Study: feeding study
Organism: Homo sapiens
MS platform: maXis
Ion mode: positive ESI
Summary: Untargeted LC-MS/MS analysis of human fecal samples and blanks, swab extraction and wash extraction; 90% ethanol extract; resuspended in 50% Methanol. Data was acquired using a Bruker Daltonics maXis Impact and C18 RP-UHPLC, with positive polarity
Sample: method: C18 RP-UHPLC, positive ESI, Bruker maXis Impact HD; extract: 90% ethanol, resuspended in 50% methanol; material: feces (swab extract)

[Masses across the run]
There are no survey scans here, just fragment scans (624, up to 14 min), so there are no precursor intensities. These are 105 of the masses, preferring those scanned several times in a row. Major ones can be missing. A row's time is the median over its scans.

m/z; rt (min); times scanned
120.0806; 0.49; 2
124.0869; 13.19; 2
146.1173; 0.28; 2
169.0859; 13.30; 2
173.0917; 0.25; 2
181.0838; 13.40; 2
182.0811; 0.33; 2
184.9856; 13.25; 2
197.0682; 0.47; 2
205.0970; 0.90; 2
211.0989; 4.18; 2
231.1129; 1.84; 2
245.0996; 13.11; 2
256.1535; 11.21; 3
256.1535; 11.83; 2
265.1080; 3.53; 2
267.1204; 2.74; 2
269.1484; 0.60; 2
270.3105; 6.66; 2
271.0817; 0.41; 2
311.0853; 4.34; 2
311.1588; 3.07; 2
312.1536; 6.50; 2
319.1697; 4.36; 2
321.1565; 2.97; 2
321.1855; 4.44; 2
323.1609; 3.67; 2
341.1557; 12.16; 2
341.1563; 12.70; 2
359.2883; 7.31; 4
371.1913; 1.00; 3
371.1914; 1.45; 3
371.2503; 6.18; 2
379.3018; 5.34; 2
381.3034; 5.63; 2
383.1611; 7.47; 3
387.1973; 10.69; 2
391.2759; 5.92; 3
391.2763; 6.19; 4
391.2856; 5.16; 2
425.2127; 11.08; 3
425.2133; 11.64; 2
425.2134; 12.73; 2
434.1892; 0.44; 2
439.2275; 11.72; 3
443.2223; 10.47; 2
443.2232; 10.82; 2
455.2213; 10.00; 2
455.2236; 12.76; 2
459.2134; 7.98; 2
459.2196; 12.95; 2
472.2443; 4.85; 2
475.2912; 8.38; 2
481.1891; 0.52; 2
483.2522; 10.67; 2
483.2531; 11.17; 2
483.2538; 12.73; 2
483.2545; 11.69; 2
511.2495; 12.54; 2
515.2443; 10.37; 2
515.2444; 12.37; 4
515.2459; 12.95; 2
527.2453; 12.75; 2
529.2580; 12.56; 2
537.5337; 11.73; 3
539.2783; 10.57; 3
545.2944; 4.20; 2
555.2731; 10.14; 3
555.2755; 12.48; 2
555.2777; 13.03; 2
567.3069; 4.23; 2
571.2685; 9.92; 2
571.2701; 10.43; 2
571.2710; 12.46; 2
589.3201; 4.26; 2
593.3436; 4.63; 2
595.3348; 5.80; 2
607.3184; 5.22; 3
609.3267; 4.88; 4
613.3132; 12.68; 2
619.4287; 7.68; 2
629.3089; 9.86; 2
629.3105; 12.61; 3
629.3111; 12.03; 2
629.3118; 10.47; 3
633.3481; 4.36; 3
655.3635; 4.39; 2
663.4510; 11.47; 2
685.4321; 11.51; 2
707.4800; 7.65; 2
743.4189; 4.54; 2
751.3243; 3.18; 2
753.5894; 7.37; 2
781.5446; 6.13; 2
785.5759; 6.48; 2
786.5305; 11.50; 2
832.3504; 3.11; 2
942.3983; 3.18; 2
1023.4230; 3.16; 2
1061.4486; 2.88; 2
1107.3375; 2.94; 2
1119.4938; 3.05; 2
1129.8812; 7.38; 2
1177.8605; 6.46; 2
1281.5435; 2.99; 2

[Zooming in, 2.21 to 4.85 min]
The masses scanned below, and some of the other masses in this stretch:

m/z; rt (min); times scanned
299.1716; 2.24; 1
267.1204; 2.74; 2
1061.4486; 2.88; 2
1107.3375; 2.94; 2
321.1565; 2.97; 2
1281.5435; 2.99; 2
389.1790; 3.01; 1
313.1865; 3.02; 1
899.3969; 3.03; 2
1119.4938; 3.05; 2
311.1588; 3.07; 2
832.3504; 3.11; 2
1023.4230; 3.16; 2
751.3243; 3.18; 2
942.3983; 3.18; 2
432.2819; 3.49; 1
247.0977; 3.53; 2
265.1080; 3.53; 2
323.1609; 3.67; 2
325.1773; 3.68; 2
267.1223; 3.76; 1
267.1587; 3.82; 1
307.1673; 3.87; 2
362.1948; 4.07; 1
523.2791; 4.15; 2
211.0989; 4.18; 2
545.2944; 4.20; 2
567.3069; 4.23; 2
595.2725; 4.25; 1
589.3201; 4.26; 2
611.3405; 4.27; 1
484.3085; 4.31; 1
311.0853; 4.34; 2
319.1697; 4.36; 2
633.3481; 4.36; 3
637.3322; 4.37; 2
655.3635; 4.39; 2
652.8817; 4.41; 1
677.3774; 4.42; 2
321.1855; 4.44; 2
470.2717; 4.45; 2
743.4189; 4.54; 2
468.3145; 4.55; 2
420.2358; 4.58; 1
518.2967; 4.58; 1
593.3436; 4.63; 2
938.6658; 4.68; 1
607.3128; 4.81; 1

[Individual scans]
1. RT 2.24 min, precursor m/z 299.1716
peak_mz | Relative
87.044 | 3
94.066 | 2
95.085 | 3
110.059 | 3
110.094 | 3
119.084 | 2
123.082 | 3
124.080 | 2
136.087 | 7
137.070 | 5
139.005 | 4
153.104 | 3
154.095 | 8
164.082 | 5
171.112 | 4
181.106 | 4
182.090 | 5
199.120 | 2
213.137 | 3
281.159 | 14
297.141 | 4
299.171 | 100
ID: Precursor loses H2O to 281.159. Small ions: 94.066 C6H8N+, 87.044 C4H7O2+.

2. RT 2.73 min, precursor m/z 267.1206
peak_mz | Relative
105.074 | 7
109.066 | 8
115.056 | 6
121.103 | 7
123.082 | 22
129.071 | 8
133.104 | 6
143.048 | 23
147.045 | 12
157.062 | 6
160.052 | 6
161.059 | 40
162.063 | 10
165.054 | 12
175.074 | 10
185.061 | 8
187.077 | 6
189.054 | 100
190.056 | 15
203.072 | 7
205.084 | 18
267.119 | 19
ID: Ranked ion formulas (unconfirmed): C14H19O5+, score 0.22.

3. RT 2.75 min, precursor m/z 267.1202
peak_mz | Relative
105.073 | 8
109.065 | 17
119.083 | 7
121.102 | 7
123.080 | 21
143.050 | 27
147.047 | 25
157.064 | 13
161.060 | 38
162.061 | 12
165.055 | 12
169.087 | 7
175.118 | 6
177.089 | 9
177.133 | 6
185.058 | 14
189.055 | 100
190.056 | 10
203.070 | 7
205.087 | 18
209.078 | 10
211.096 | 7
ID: Ion formula probably C12H20NaO5+. The call may need more than this one scan.

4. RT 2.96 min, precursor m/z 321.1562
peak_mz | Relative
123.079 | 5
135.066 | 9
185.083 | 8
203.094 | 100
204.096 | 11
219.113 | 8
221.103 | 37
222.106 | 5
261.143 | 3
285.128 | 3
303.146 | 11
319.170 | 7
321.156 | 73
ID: Precursor loses H2O to 303.146. Ranked ion formulas (unconfirmed): C15H21N4O4+, score 0.29.

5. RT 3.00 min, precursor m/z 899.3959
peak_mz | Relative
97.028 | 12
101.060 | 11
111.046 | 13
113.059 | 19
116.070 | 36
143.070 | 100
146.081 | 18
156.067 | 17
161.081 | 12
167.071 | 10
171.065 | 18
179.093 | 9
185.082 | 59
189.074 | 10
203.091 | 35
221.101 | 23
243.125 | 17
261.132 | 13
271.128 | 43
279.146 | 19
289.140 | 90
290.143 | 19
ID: Small ions: 116.070 C5H10NO2+, 111.046 C6H7O2+.

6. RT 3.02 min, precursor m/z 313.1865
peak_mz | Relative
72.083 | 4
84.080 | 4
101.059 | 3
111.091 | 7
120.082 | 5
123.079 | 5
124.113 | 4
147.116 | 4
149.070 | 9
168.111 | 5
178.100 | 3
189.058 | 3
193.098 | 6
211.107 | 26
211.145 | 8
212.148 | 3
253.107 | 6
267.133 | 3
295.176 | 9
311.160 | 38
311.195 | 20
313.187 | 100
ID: Precursor loses H2O to 295.176. Small ions: 124.113 C8H14N+, 84.080 C5H10N+.

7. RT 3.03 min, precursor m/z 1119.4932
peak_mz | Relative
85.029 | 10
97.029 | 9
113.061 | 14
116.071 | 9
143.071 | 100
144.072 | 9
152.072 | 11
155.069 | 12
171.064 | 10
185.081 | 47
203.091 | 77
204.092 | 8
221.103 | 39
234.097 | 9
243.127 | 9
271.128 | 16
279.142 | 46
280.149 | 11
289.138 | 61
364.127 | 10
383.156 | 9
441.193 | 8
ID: Small ions: 116.071 C5H10NO2+, 85.029 C4H5O2+.

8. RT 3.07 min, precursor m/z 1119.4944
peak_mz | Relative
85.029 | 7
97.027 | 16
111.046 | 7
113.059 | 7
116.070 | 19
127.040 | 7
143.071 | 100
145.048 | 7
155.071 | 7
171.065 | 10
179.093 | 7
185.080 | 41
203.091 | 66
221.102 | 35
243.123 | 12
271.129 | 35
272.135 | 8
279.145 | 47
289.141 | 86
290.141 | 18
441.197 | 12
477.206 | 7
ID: Small ions: 116.070 C5H10NO2+, 85.029 C4H5O2+.

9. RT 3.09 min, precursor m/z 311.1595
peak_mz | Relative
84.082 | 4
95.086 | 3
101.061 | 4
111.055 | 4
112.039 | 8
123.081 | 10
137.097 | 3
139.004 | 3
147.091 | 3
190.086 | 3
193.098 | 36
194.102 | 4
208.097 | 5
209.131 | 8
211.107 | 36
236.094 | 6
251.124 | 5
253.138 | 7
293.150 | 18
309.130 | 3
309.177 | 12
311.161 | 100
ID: Ion formula probably C15H23N2O5+. Confidence 0.59.
Peak assignments:
  95.086 C7H11+
  101.061 C5H9O2+
  111.055 C5H7N2O+
  112.039 C5H6NO2+
  137.097 C9H13O+
  147.091 C9H11N2+
  190.086 C11H12NO2+
  193.098 C10H13N2O2+
  208.097 C11H14NO3+
  211.107 C10H15N2O3+
  293.150 C15H21N2O4+
  311.161 precursor

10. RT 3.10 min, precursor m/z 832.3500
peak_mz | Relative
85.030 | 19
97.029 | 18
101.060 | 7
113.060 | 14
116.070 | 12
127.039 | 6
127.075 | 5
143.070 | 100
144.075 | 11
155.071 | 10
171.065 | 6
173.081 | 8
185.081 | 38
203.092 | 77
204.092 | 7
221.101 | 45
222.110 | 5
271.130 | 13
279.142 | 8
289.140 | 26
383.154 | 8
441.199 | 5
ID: Small ions: 116.070 C5H10NO2+, 85.030 C4H5O2+.

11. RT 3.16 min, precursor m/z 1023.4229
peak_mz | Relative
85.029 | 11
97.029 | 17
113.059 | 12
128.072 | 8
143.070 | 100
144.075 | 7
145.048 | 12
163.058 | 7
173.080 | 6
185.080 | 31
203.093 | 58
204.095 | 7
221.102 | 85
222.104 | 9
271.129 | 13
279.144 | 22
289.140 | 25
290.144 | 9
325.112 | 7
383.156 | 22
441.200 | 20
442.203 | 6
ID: Small ions: 128.072 C6H10NO2+, 85.029 C4H5O2+.

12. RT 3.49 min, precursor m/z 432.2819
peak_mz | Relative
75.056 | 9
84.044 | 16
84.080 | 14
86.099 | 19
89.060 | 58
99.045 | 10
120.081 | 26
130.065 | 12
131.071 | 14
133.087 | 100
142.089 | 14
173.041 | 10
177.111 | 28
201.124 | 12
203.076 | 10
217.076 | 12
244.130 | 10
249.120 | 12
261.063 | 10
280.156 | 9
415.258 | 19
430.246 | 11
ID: Ion formula C18H42NO10+; adduct and structure open. This ion alone may not settle the call. Confidence 0.95.
Peak assignments:
  89.060 C4H9O2+
  99.045 C5H7O2+
  131.071 C6H11O3+
  133.087 C6H13O3+
  177.111 C8H17O4+

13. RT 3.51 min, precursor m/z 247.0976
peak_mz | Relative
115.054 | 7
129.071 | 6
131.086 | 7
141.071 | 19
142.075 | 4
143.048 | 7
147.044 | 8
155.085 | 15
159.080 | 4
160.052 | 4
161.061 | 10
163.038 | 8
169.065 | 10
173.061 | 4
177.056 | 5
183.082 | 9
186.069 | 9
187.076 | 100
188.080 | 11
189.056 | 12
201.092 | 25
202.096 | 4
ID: Ion formula C14H15O4+; adduct and structure open. Confidence 0.97.
Peak assignments:
  115.054 C9H7+
  129.071 C10H9+
  131.086 C10H11+
  141.071 C11H9+
  143.048 C10H7O+
  147.044 C9H7O2+
  155.085 C12H11+
  159.080 C11H11O+
  161.061 C10H9O2+
  163.038 C9H7O3+
  169.065 C12H9O+
  173.061 C11H9O2+
  187.076 C12H11O2+
  189.056 C11H9O3+
  201.092 C13H13O2+

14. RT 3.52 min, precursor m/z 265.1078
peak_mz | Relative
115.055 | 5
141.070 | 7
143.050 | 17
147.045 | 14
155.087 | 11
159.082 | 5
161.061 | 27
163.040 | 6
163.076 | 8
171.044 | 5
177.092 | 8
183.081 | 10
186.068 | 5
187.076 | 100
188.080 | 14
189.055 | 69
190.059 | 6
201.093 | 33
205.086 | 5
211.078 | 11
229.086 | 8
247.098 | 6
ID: Ion formula C14H17O5+; adduct and structure open. Confidence 1.00.
Peak assignments:
  115.055 C9H7+
  141.070 C11H9+
  143.050 C10H7O+
  147.045 C9H7O2+
  155.087 C12H11+
  159.082 C11H11O+
  161.061 C10H9O2+
  163.040 C9H7O3+
  163.076 C10H11O2+
  171.044 C11H7O2+
  177.092 C11H13O2+
  183.081 C13H11O+
  187.076 C12H11O2+
  189.055 C11H9O3+
  201.093 C13H13O2+
  205.086 C12H13O3+
  229.086 C14H13O3+
  247.098 C14H15O4+

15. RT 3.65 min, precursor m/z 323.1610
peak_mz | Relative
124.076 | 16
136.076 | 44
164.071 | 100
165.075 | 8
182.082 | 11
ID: Ion formula probably C16H23N2O5+. Confidence 0.51.
Peak assignments:
  124.076 C7H10NO+
  136.076 C8H10NO+
  164.071 C9H10NO2+
  182.082 C9H12NO3+

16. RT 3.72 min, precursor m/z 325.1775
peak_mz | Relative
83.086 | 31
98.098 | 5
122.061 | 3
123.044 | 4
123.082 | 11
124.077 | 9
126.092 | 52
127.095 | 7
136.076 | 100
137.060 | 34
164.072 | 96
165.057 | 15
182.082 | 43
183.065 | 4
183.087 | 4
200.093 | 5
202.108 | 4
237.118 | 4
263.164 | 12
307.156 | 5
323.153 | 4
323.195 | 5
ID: Ion formula probably C16H25N2O5+. The call may need more than this one scan. Confidence 0.69.
Peak assignments:
  83.086 C6H11+
  124.077 C7H10NO+
  126.092 C7H12NO+
  136.076 C8H10NO+
  137.060 C8H9O2+
  164.072 C9H10NO2+
  182.082 C9H12NO3+
  200.093 C9H14NO4+

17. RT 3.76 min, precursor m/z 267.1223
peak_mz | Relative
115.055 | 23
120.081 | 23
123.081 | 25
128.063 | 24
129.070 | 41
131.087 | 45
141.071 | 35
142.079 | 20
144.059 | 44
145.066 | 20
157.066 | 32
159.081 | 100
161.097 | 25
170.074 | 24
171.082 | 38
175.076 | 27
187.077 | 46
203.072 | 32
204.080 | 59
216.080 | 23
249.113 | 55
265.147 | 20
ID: Best formula C14H18O5 as [M+H]+; not identified further.
Peak assignments:
  115.055 C9H7+
  129.070 C10H9+
  131.087 C10H11+
  141.071 C11H9+
  145.066 C10H9O+
  159.081 C11H11O+
  161.097 C11H13O+
  171.082 C12H11O+
  175.076 C11H11O2+
  187.077 C12H11O2+
  203.072 C12H11O3+
  249.113 C14H17O4+

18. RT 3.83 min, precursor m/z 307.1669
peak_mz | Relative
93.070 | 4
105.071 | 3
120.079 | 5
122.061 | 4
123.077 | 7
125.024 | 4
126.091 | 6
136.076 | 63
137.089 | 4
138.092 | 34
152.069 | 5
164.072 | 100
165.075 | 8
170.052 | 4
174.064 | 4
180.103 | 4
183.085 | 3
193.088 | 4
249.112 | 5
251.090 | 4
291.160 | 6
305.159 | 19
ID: Ion formula C16H23N2O4+; adduct and structure open. A better scan would help confirm this. Confidence 0.96.
Peak assignments:
  93.070 C7H9+
  120.079 C8H10N+
  125.024 C6H5O3+
  126.091 C7H12NO+
  136.076 C8H10NO+
  138.092 C8H12NO+
  152.069 C8H10NO2+
  164.072 C9H10NO2+
  180.103 C10H14NO2+
  249.112 C14H17O4+

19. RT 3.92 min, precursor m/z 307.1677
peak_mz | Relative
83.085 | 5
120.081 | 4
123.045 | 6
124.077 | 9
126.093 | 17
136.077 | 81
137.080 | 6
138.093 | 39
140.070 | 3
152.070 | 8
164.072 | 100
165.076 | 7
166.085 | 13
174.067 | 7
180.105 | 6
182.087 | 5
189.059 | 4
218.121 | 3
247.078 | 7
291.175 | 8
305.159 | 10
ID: Ion formula C16H23N2O4+; adduct and structure open. Confidence 0.99.
Peak assignments:
  83.085 C6H11+
  120.081 C8H10N+
  126.093 C7H12NO+
  136.077 C8H10NO+
  152.070 C8H10NO2+
  164.072 C9H10NO2+
  166.085 C9H12NO2+

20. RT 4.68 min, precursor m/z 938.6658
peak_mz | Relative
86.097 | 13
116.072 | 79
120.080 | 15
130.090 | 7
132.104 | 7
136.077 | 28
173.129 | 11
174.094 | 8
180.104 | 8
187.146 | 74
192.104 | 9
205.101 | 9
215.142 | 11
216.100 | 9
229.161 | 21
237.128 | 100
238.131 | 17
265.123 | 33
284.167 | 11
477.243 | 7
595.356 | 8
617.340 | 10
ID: Small ions: 86.097 C5H12N+.

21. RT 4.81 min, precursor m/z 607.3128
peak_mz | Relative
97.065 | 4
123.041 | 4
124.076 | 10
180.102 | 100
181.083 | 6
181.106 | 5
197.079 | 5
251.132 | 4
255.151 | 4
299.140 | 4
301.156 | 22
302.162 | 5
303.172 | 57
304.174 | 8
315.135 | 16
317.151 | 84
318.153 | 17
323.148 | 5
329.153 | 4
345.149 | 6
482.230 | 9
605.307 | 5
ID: Ion C33H43N4O7+, likely [M+H]+ of C33H42N4O7; structure open. Confidence 0.82.
Peak assignments:
  97.065 C6H9O+
  124.076 C7H10NO+
  180.102 C10H14NO2+
  181.083 C5H13N2O5+
  197.079 C10H13O4+
  329.153 C23H21O2+
  345.149 C23H21O3+

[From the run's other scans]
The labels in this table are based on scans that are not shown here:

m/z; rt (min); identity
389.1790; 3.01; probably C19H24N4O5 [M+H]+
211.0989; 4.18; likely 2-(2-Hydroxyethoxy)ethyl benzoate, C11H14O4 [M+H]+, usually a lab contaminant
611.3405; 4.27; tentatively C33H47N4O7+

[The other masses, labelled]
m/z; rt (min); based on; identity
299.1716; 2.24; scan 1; not assigned
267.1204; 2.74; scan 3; tentatively C12H20NaO5+
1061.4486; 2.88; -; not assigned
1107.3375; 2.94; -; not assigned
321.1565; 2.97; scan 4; not assigned
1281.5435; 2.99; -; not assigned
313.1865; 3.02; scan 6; not assigned
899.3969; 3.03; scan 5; not assigned
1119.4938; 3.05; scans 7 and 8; not assigned
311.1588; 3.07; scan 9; tentatively C15H23N2O5+
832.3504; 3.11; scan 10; not assigned
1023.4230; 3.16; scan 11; not assigned
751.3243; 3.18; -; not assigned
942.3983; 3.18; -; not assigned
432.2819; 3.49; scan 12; probably C18H42NO10+
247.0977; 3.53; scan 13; C14H15O4+
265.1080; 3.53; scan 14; C14H17O5+
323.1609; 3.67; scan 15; tentatively C16H23N2O5+
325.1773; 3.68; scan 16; tentatively C16H25N2O5+
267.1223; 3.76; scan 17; probably C14H18O5 [M+H]+
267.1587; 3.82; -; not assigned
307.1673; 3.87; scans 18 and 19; probably C16H23N2O4+
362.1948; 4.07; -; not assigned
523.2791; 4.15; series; probably an ethoxylated polymer, one of a series 44.026 Da apart in neutral mass
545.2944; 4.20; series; probably an ethoxylated polymer, one of a series 44.026 Da apart in neutral mass
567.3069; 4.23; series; probably an ethoxylated polymer, one of a series 44.026 Da apart in neutral mass
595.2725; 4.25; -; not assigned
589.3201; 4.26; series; probably an ethoxylated polymer, one of a series 44.026 Da apart in neutral mass
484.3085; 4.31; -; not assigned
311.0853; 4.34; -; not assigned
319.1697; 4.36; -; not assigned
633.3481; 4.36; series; probably an ethoxylated polymer, one of a series 44.026 Da apart in neutral mass
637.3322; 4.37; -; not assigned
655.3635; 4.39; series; probably an ethoxylated polymer, one of a series 44.026 Da apart in neutral mass
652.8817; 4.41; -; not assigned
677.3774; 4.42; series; probably an ethoxylated polymer, one of a series 44.026 Da apart in neutral mass
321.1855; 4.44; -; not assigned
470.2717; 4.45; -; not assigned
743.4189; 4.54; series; probably an ethoxylated polymer, one of a series 44.026 Da apart in neutral mass
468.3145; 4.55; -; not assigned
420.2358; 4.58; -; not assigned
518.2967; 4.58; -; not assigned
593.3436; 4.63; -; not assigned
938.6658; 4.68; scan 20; not assigned
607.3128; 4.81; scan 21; probably C33H42N4O7 [M+H]+